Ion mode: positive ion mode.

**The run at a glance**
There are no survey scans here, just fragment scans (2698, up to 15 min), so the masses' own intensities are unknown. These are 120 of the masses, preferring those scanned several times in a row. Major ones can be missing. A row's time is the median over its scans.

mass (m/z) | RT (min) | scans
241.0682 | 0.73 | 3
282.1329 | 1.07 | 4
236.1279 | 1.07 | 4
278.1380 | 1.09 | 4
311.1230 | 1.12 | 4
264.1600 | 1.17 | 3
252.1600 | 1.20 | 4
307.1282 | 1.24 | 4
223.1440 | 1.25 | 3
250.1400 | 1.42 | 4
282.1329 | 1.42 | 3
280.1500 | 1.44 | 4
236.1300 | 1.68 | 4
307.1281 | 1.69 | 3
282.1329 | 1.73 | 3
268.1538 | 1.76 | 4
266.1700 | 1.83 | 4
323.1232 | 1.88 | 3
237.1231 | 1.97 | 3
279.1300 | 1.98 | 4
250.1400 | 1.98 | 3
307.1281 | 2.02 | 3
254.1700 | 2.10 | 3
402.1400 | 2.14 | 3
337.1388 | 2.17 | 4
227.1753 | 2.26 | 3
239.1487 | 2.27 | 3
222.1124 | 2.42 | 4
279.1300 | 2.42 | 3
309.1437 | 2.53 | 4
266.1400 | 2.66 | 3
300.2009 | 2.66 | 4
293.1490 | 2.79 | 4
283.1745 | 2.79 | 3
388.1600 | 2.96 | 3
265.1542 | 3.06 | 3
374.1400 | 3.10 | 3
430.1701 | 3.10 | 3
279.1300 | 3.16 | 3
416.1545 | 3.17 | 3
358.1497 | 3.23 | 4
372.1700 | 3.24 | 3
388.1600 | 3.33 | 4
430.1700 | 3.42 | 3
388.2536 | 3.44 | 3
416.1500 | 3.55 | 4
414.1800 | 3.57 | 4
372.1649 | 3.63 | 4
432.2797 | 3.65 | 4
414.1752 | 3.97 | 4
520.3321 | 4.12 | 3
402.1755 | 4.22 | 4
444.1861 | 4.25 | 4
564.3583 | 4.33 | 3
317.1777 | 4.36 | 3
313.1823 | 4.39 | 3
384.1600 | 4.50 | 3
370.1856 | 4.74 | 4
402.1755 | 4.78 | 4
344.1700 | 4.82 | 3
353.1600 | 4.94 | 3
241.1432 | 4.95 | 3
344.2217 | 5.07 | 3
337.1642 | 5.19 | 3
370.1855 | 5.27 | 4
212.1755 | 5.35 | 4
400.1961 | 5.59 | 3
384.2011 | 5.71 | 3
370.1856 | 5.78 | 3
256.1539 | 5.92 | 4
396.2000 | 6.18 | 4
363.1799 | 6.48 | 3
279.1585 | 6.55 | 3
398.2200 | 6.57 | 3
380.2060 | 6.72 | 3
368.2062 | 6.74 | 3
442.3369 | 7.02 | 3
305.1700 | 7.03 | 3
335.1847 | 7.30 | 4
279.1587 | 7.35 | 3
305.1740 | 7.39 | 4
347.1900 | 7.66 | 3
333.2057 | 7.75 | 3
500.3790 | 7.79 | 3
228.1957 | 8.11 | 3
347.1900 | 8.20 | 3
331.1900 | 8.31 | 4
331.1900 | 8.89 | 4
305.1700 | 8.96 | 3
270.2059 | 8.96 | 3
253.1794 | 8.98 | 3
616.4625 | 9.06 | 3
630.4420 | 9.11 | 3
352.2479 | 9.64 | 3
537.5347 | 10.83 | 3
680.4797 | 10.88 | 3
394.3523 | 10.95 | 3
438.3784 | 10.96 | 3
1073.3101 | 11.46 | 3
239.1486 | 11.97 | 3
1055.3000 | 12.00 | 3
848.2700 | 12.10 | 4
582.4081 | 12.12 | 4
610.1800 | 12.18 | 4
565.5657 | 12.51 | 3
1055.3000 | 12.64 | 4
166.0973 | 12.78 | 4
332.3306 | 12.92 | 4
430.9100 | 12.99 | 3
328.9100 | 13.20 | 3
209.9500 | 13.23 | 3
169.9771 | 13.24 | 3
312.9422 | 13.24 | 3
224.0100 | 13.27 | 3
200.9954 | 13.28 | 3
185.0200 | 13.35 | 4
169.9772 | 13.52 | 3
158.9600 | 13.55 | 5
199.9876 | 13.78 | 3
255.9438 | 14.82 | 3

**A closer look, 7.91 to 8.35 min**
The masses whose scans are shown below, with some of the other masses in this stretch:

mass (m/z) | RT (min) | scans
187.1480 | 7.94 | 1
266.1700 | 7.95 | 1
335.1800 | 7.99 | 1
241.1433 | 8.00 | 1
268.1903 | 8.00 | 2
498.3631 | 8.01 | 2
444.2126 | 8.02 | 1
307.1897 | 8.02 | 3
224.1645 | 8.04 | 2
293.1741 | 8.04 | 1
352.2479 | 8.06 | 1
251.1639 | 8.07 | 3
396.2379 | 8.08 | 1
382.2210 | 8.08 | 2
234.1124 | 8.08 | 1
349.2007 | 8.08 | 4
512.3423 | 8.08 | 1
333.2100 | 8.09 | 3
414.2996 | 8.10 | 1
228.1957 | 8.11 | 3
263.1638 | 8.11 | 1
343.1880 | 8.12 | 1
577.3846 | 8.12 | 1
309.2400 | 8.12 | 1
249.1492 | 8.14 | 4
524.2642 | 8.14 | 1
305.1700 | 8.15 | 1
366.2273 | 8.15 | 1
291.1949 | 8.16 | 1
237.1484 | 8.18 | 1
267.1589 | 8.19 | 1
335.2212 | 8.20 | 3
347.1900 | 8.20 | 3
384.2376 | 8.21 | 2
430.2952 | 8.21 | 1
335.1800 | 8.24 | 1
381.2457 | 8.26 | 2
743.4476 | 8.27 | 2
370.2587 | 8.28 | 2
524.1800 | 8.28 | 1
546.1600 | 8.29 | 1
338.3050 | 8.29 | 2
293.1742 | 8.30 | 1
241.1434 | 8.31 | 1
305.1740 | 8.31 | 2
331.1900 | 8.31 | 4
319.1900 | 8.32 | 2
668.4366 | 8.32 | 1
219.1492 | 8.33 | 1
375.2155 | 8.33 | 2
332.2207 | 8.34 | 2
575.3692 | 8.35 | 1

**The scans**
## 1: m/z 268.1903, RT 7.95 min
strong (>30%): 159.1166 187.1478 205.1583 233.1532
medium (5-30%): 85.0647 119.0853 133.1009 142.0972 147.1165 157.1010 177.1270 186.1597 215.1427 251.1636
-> Ion C15H26NO3+, likely [M+NH4]+ of C15H22O3; structure open. Confidence 0.98. Likely class: Prenol lipids.
Fragment ions:
m/z 251.1636 C15H23O3+ (loss of NH3)
m/z 233.1532 C15H21O2+ (loss of H2O + NH3)
m/z 215.1427 C15H19O+ (loss of 2 H2O + NH3)
m/z 205.1583 C14H21O+ (loss of CH5NO2)
m/z 187.1478 C14H19+
m/z 177.1270 C12H17O+ (loss of C3H9NO2)
m/z 159.1166 C12H15+
m/z 157.1010 C12H13+
m/z 147.1165 C11H15+
m/z 119.0853 C9H11+
m/z 85.0647 C5H9O+

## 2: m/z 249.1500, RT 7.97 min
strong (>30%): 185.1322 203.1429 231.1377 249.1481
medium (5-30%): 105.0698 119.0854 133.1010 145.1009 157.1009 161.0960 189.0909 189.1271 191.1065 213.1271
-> Composition C15H21O3+; not identified further. Confidence 0.92. Likely class: Prenol lipids.
Ranked candidates for C15H20O3 [M+H]+:
Damsin, C=C1C(=O)OC2C1CCC(C)C1CCC(=O)C12C (9%)
parthenolide, C=C1C(=O)OC2C1CCC(C)=CCCC1(C)OC21 (8%)
other (83%)
Fragment ions:
m/z 249.1481 precursor
m/z 231.1377 C15H19O2+ (loss of H2O)
m/z 213.1271 C15H17O+ (loss of 2 H2O)
m/z 203.1429 C14H19O+ (loss of CH2O2)
m/z 191.1065 C12H15O2+ (loss of C3H6O)
m/z 189.1271 C13H17O+ (loss of C2H4O2)
m/z 189.0909 C12H13O2+ (loss of C3H8O)
m/z 185.1322 C14H17+ (loss of CH2O2 + H2O)
m/z 161.0960 C11H13O+ (loss of C4H8O2)
m/z 157.1009 C12H13+ (loss of C3H8O3)
m/z 119.0854 C9H11+
m/z 105.0698 C8H9+

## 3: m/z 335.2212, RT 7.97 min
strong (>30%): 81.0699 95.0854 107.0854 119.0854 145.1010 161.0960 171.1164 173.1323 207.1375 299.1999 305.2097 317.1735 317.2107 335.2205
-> Composition C20H31O4+; not identified further. Confidence 1.00.
Fragment ions:
m/z 335.2205 precursor
m/z 317.2107 C20H29O3+ (loss of H2O)
m/z 305.2097 C19H29O3+ (loss of CH2O)
m/z 299.1999 C20H27O2+ (loss of 2 H2O)
m/z 207.1375 C13H19O2+
m/z 173.1323 C13H17+
m/z 171.1164 C13H15+
m/z 161.0960 C11H13O+
m/z 119.0854 C9H11+
m/z 107.0854 C8H11+
m/z 95.0854 C7H11+
m/z 81.0699 C6H9+

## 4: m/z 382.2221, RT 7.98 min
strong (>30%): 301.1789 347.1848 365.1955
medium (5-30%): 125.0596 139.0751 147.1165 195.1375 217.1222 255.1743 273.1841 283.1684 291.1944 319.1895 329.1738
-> Ion C20H32NO6+, likely [M+NH4]+ of C20H28O6; structure open. Confidence 0.98.
Fragment ions:
m/z 365.1955 C20H29O6+ (loss of NH3)
m/z 347.1848 C20H27O5+ (loss of H2O + NH3)
m/z 329.1738 C20H25O4+ (loss of 2 H2O + NH3)
m/z 319.1895 C19H27O4+ (loss of CH5NO2)
m/z 301.1789 C19H25O3+
m/z 291.1944 C18H27O3+ (loss of C2H5NO3)
m/z 283.1684 C19H23O2+
m/z 273.1841 C18H25O2+
m/z 255.1743 C18H23O+
m/z 217.1222 C14H17O2+
m/z 195.1375 C12H19O2+
m/z 147.1165 C11H15+
m/z 139.0751 C8H11O2+
m/z 125.0596 C7H9O2+

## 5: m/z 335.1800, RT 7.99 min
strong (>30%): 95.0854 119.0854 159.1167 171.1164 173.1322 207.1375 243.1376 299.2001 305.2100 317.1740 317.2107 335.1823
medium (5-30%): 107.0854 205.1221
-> Likely calcium adduct ion: CaC14H33NO3S+. Confidence 0.54.

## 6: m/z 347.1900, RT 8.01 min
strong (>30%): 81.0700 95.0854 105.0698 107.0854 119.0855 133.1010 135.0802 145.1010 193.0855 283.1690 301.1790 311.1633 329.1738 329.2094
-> Likely calcium adduct ion: CaC16H34NO2Cl+. Confidence 0.64.

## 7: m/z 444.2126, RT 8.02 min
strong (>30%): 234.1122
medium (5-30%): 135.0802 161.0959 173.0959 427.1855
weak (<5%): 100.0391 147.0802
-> Likely CC(C)(c1ccc(OCC2CNC(=O)O2)cc1)c1ccc(OCC2CNC(=O)O2)cc1 (C23H26N2O6, [M+NH4]+). Confidence 0.73. Likely class: Benzene and substituted derivatives.
Ranked candidates for C23H26N2O6 [M+NH4]+:
CC(C)(c1ccc(OCC2CNC(=O)O2)cc1)c1ccc(OCC2CNC(=O)O2)cc1 (73%)
other (27%)
Fragment ions:
m/z 427.1855 C23H27N2O6+ (loss of NH3)
m/z 234.1122 C13H16NO3+ from *C(C)(C)c1ccc(OCC2CNC(=O)O2)cc1
m/z 173.0959 C12H13O+
m/z 161.0959 C11H13O+
m/z 147.0802 C10H11O+
m/z 135.0802 C9H11O+

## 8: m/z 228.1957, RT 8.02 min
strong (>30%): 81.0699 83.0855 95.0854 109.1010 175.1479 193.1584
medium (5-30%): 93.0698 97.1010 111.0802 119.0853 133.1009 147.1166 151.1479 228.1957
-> Composition C13H26NO2+; not identified further. Confidence 1.00. Likely class: Fatty Acyls.
Fragment ions:
m/z 228.1957 precursor
m/z 193.1584 C13H21O+ (loss of H2O + NH3)
m/z 175.1479 C13H19+ (loss of 2 H2O + NH3)
m/z 151.1479 C11H19+ (loss of C2H7NO2)
m/z 147.1166 C11H15+
m/z 119.0853 C9H11+
m/z 111.0802 C7H11O+
m/z 109.1010 C8H13+
m/z 97.1010 C7H13+
m/z 95.0854 C7H11+
m/z 93.0698 C7H9+
m/z 83.0855 C6H11+
m/z 81.0699 C6H9+

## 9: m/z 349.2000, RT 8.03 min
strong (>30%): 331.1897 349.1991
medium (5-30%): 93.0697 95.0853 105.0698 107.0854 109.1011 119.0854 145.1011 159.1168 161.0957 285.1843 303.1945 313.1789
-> Level 3: related to the [M+H]+ ion of 3,8,12,16-tetramethyl-7,18-dioxatricyclo[13.3.0.06,8]octadeca-2,11,15-trien-17-one, CC1=CCCC2(C)OC2CCC(C)=CC2OC(=O)C(C)=C2CC1, with +O2 (+31.9898 Da). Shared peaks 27, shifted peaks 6. Ion C20H29O5+, neutral C20H28O5. Treat the relationship as a lead only.
Fragment ions:
m/z 349.1991 precursor
m/z 331.1897 C20H27O4+ (loss of H2O)
m/z 313.1789 C20H25O3+ (loss of 2 H2O)
m/z 303.1945 C19H27O3+ (loss of CH2O2)
m/z 285.1843 C19H25O2+ (loss of CH2O2 + H2O)
m/z 161.0957 C11H13O+
m/z 159.1168 C12H15+
m/z 119.0854 C9H11+
m/z 109.1011 C8H13+
m/z 107.0854 C8H11+
m/z 105.0698 C8H9+
m/z 95.0853 C7H11+
m/z 93.0697 C7H9+

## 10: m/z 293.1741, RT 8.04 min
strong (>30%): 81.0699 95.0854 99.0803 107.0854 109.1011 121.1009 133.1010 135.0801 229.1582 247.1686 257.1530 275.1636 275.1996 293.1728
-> Composition C17H25O4+; not identified further. Confidence 0.99.
Fragment ions:
m/z 293.1728 precursor
m/z 275.1636 C17H23O3+ (loss of H2O)
m/z 257.1530 C17H21O2+ (loss of 2 H2O)
m/z 247.1686 C16H23O2+ (loss of CH2O2)
m/z 229.1582 C16H21O+ (loss of CH2O2 + H2O)
m/z 135.0801 C9H11O+
m/z 109.1011 C8H13+
m/z 107.0854 C8H11+
m/z 99.0803 C6H11O+
m/z 95.0854 C7H11+
m/z 81.0699 C6H9+

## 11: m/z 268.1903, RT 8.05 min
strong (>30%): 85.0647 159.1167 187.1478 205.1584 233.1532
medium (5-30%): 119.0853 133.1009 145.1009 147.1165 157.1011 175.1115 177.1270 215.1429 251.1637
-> Ion C15H26NO3+, likely [M+NH4]+ of C15H22O3; structure open. Confidence 0.98. Likely class: Prenol lipids.
Fragment ions:
m/z 251.1637 C15H23O3+ (loss of NH3)
m/z 233.1532 C15H21O2+ (loss of H2O + NH3)
m/z 215.1429 C15H19O+ (loss of 2 H2O + NH3)
m/z 205.1584 C14H21O+ (loss of CH5NO2)
m/z 187.1478 C14H19+
m/z 177.1270 C12H17O+ (loss of C3H9NO2)
m/z 175.1115 C12H15O+
m/z 159.1167 C12H15+
m/z 157.1011 C12H13+
m/z 147.1165 C11H15+
m/z 119.0853 C9H11+
m/z 85.0647 C5H9O+

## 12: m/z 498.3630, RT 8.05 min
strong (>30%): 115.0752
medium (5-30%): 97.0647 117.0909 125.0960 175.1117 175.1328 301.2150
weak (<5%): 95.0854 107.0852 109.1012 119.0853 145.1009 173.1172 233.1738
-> Ion C24H52NO9+, likely [M+NH4]+ of C24H48O9; structure open. Confidence 0.88.
Fragment ions:
m/z 175.1328 C9H19O3+
m/z 175.1117 C12H15O+
m/z 173.1172 C9H17O3+
m/z 125.0960 C8H13O+
m/z 119.0853 C9H11+
m/z 117.0909 C6H13O2+
m/z 115.0752 C6H11O2+
m/z 97.0647 C6H9O+

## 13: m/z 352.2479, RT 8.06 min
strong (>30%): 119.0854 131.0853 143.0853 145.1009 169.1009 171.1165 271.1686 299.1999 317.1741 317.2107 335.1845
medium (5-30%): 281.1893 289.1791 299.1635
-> Ion C20H34NO4+, likely [M+NH4]+ of C20H30O4; structure open. Confidence 0.99.
Fragment ions:
m/z 317.2107 C20H29O3+ (loss of H2O + NH3)
m/z 299.1999 C20H27O2+ (loss of 2 H2O + NH3)
m/z 289.1791 C18H25O3+
m/z 281.1893 C20H25O+
m/z 271.1686 C18H23O2+
m/z 171.1165 C13H15+
m/z 169.1009 C13H13+
m/z 143.0853 C11H11+
m/z 131.0853 C10H11+
m/z 119.0854 C9H11+

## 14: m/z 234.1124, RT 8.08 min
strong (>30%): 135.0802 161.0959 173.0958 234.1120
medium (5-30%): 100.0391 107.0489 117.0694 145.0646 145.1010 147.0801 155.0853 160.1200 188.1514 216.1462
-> Ion C13H16NO3+, likely [M+H]+ of C13H15NO3; structure open. Confidence 0.95. Likely class: Phenol ethers.
Fragment ions:
m/z 234.1120 precursor
m/z 173.0958 C12H13O+ (loss of CH3NO2)
m/z 161.0959 C11H13O+ (loss of C2H3NO2)
m/z 155.0853 C12H11+ (loss of CH5NO3)
m/z 147.0801 C10H11O+ (loss of C3H5NO2)
m/z 145.0646 C10H9O+ (loss of C3H7NO2)
m/z 135.0802 C9H11O+ (loss of C4H5NO2)
m/z 117.0694 C9H9+
m/z 107.0489 C7H7O+
m/z 100.0391 C4H6NO2+

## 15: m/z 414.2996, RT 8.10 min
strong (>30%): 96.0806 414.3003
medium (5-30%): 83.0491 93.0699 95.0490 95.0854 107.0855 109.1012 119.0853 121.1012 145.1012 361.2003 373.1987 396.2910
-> Composition C26H40NO3+; not identified further. Confidence 0.99.
Fragment ions:
m/z 414.3003 precursor
m/z 119.0853 C9H11+
m/z 109.1012 C8H13+
m/z 107.0855 C8H11+
m/z 96.0806 C6H10N+
m/z 95.0854 C7H11+
m/z 95.0490 C6H7O+
m/z 93.0699 C7H9+
m/z 83.0491 C5H7O+

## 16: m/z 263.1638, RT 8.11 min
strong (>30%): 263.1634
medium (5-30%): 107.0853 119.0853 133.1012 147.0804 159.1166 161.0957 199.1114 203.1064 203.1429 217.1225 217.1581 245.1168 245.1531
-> Composition C16H23O3+; not identified further. Confidence 1.00.
Fragment ions:
m/z 263.1634 precursor
m/z 245.1531 C16H21O2+ (loss of H2O)
m/z 217.1581 C15H21O+ (loss of CH2O2)
m/z 217.1225 C14H17O2+ (loss of C2H6O)
m/z 203.1429 C14H19O+ (loss of C2H4O2)
m/z 203.1064 C13H15O2+ (loss of C3H8O)
m/z 199.1114 C14H15O+
m/z 161.0957 C11H13O+
m/z 159.1166 C12H15+
m/z 147.0804 C10H11O+
m/z 119.0853 C9H11+
m/z 107.0853 C8H11+

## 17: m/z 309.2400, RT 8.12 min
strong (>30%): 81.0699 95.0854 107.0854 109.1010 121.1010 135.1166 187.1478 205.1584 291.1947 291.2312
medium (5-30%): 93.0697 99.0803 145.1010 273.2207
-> Small ions: 109.1010 C8H13+, 107.0854 C8H11+, 99.0803 C6H11O+, 95.0854 C7H11+, 93.0697 C7H9+, 81.0699 C6H9+. No confident formula. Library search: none.

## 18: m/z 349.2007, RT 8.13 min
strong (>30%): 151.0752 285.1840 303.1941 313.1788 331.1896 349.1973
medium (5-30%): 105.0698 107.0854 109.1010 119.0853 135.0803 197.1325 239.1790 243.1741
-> Composition C20H29O5+; not identified further. Confidence 1.00.
Fragment ions:
m/z 349.1973 precursor
m/z 331.1896 C20H27O4+ (loss of H2O)
m/z 313.1788 C20H25O3+ (loss of 2 H2O)
m/z 303.1941 C19H27O3+ (loss of CH2O2)
m/z 285.1840 C19H25O2+ (loss of CH2O2 + H2O)
m/z 243.1741 C17H23O+
m/z 239.1790 C18H23+
m/z 197.1325 C15H17+
m/z 151.0752 C9H11O2+
m/z 135.0803 C9H11O+
m/z 119.0853 C9H11+
m/z 109.1010 C8H13+
m/z 107.0854 C8H11+
m/z 105.0698 C8H9+

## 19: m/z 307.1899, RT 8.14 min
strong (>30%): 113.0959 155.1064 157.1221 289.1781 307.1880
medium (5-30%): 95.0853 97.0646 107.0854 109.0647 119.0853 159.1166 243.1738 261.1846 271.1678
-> Composition C18H27O4+; not identified further. Confidence 0.99.
Fragment ions:
m/z 307.1880 precursor
m/z 289.1781 C18H25O3+ (loss of H2O)
m/z 271.1678 C18H23O2+ (loss of 2 H2O)
m/z 261.1846 C17H25O2+ (loss of CH2O2)
m/z 243.1738 C17H23O+ (loss of CH2O2 + H2O)
m/z 159.1166 C12H15+
m/z 157.1221 C9H17O2+
m/z 155.1064 C9H15O2+
m/z 119.0853 C9H11+
m/z 113.0959 C7H13O+
m/z 109.0647 C7H9O+
m/z 107.0854 C8H11+
m/z 97.0646 C6H9O+
m/z 95.0853 C7H11+

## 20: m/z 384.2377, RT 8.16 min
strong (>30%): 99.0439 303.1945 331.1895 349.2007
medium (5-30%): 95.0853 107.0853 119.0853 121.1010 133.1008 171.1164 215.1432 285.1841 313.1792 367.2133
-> Ion C20H34NO6+, likely [M+NH4]+ of C20H30O6; structure open. Confidence 0.97.
Fragment ions:
m/z 349.2007 C20H29O5+ (loss of H2O + NH3)
m/z 331.1895 C20H27O4+ (loss of 2 H2O + NH3)
m/z 313.1792 C20H25O3+
m/z 303.1945 C19H27O3+
m/z 285.1841 C19H25O2+
m/z 171.1164 C13H15+
m/z 119.0853 C9H11+
m/z 107.0853 C8H11+
m/z 99.0439 C5H7O2+
m/z 95.0853 C7H11+

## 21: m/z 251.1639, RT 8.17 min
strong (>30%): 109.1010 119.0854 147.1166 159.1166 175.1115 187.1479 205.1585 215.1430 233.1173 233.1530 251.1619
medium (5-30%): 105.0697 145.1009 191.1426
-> This mass peaks at the same time as that of scan 1, and the two masses fit one molecule, C15H22O3, as [M+NH4]+ there and [M+H]+ here. Without that clue: Precursor loses H2O to 233.1530, 2 H2O to 215.1430, CH2O2 to 205.1585, CH2O2 + H2O to 187.1479. Small ions: 159.1166 C12H15+, 147.1166 C11H15+, 119.0854 C9H11+, 109.1010 C8H13+, 105.0697 C8H9+. No confident formula. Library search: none.

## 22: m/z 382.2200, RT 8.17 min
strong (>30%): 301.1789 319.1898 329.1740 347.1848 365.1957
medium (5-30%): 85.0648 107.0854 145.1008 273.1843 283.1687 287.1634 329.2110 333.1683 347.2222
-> Ion C20H32NO6+, likely [M+NH4]+ of C20H28O6; structure open. Confidence 0.95.
Fragment ions:
m/z 365.1957 C20H29O6+ (loss of NH3)
m/z 347.1848 C20H27O5+ (loss of H2O + NH3)
m/z 333.1683 C19H25O5+
m/z 329.1740 C20H25O4+ (loss of 2 H2O + NH3)
m/z 319.1898 C19H27O4+ (loss of CH5NO2)
m/z 301.1789 C19H25O3+
m/z 287.1634 C18H23O3+
m/z 283.1687 C19H23O2+
m/z 273.1843 C18H25O2+
m/z 107.0854 C8H11+
m/z 85.0648 C5H9O+

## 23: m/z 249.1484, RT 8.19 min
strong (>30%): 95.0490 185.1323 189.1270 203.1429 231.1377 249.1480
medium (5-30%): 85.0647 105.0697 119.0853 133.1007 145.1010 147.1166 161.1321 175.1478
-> Composition C15H21O3+; not identified further. Confidence 1.00.
Fragment ions:
m/z 249.1480 precursor
m/z 231.1377 C15H19O2+ (loss of H2O)
m/z 203.1429 C14H19O+ (loss of CH2O2)
m/z 189.1270 C13H17O+ (loss of C2H4O2)
m/z 185.1323 C14H17+ (loss of CH2O2 + H2O)
m/z 175.1478 C13H19+ (loss of C2H2O3)
m/z 161.1321 C12H17+ (loss of C3H4O3)
m/z 147.1166 C11H15+
m/z 119.0853 C9H11+
m/z 105.0697 C8H9+
m/z 95.0490 C6H7O+
m/z 85.0647 C5H9O+

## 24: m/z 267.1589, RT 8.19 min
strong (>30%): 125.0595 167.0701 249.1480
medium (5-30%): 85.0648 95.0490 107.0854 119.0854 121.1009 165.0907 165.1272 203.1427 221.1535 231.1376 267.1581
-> Composition C15H23O4+; not identified further. Confidence 1.00.
Fragment ions:
m/z 267.1581 precursor
m/z 249.1480 C15H21O3+ (loss of H2O)
m/z 231.1376 C15H19O2+ (loss of 2 H2O)
m/z 221.1535 C14H21O2+ (loss of CH2O2)
m/z 203.1427 C14H19O+ (loss of CH2O2 + H2O)
m/z 167.0701 C9H11O3+
m/z 165.1272 C11H17O+
m/z 165.0907 C10H13O2+
m/z 125.0595 C7H9O2+
m/z 119.0854 C9H11+
m/z 107.0854 C8H11+
m/z 95.0490 C6H7O+
m/z 85.0648 C5H9O+

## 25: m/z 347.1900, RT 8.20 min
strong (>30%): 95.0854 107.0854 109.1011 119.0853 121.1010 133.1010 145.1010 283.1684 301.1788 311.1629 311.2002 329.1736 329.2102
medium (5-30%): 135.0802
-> Likely calcium adduct ion: CaC16H34NO2Cl+. Confidence 0.64.

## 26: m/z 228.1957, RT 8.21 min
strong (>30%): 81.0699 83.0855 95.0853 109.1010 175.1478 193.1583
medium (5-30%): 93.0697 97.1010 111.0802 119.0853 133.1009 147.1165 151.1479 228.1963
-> Composition C13H26NO2+; not identified further. Confidence 1.00. Likely class: Fatty Acyls.
Fragment ions:
m/z 228.1963 precursor
m/z 193.1583 C13H21O+ (loss of H2O + NH3)
m/z 175.1478 C13H19+ (loss of 2 H2O + NH3)
m/z 151.1479 C11H19+ (loss of C2H7NO2)
m/z 147.1165 C11H15+
m/z 119.0853 C9H11+
m/z 111.0802 C7H11O+
m/z 109.1010 C8H13+
m/z 97.1010 C7H13+
m/z 95.0853 C7H11+
m/z 93.0697 C7H9+
m/z 83.0855 C6H11+
m/z 81.0699 C6H9+

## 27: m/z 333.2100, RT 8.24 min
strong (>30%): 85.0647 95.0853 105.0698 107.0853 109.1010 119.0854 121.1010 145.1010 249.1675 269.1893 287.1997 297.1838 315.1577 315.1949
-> Small ions: 119.0854 C9H11+, 109.1010 C8H13+, 107.0853 C8H11+, 105.0698 C8H9+, 95.0853 C7H11+, 85.0647 C5H9O+. No confident formula. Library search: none.

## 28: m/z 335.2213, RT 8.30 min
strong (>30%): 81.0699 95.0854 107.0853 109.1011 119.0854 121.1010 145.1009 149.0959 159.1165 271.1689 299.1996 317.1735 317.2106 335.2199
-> Composition C20H31O4+; not identified further. Confidence 1.00.
Fragment ions:
m/z 335.2199 precursor
m/z 317.2106 C20H29O3+ (loss of H2O)
m/z 299.1996 C20H27O2+ (loss of 2 H2O)
m/z 271.1689 C18H23O2+
m/z 159.1165 C12H15+
m/z 149.0959 C10H13O+
m/z 119.0854 C9H11+
m/z 109.1011 C8H13+
m/z 107.0853 C8H11+
m/z 95.0854 C7H11+
m/z 81.0699 C6H9+

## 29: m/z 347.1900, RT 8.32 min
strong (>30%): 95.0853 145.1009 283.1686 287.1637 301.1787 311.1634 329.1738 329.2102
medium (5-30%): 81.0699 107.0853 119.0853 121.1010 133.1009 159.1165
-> Likely calcium adduct ion: CaC16H34NO2Cl+. Confidence 0.64.

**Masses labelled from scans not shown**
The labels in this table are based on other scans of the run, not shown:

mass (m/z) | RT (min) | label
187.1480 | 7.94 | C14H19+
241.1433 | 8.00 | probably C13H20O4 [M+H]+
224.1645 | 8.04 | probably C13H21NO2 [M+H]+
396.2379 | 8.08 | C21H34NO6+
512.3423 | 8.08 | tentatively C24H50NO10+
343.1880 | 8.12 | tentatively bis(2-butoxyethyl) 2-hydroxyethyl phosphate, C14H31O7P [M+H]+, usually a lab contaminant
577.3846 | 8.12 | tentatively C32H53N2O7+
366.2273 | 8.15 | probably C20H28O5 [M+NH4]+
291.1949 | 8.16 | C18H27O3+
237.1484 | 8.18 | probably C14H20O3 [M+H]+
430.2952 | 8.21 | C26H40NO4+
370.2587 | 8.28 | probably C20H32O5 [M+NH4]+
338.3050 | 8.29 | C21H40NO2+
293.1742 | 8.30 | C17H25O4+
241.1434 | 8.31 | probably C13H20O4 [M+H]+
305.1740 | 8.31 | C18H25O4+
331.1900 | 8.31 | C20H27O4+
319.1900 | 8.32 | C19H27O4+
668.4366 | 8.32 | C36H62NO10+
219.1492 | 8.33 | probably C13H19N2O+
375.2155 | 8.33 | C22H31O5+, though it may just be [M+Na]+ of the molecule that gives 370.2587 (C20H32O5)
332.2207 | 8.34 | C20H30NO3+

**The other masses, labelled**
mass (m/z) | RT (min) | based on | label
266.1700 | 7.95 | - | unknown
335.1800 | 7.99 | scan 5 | probably a calcium adduct ion
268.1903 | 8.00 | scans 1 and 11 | probably C15H22O3 [M+NH4]+
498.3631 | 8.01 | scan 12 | probably C24H48O9 [M+NH4]+
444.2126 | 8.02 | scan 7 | likely CC(C)(c1ccc(OCC2CNC(=O)O2)cc1)c1ccc(OCC2CNC(=O)O2)cc1, C23H26N2O6 [M+NH4]+, usually a lab contaminant
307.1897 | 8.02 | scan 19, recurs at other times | C18H27O4+ (perhaps background, or a peak's tail)
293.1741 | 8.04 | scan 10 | C17H25O4+
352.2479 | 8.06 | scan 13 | probably C20H30O4 [M+NH4]+
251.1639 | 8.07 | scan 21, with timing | probably [M+H]+ of the molecule that gives 268.1903 (C15H22O3)
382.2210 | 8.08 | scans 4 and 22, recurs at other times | probably C20H28O6 [M+NH4]+ (perhaps background, or a peak's tail)
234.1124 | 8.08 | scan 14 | probably C13H15NO3 [M+H]+
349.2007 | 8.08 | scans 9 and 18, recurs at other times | probably C20H28O5 [M+H]+ (perhaps background, or a peak's tail)
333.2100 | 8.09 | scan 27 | unknown
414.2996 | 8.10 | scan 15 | C26H40NO3+
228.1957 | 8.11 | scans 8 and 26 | C13H26NO2+
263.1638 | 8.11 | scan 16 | C16H23O3+
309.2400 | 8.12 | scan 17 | unknown
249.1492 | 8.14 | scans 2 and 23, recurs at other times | C15H21O3+ (perhaps background, or a peak's tail)
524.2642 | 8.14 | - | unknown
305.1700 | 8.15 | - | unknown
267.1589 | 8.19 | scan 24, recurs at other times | C15H23O4+ (perhaps background, or a peak's tail)
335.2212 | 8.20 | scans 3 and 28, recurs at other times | C20H31O4+ (perhaps background, or a peak's tail)
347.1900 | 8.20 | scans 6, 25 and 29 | probably a calcium adduct ion
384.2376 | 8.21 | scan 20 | probably C20H30O6 [M+NH4]+
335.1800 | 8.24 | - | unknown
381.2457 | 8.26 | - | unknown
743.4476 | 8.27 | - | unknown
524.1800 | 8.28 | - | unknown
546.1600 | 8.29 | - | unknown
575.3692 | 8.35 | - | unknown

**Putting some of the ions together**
- At 8.00 min, 2 masses probably come from one molecule, C15H22O3: 268.1903 [M+NH4]+ and 251.1639 [M+H]+.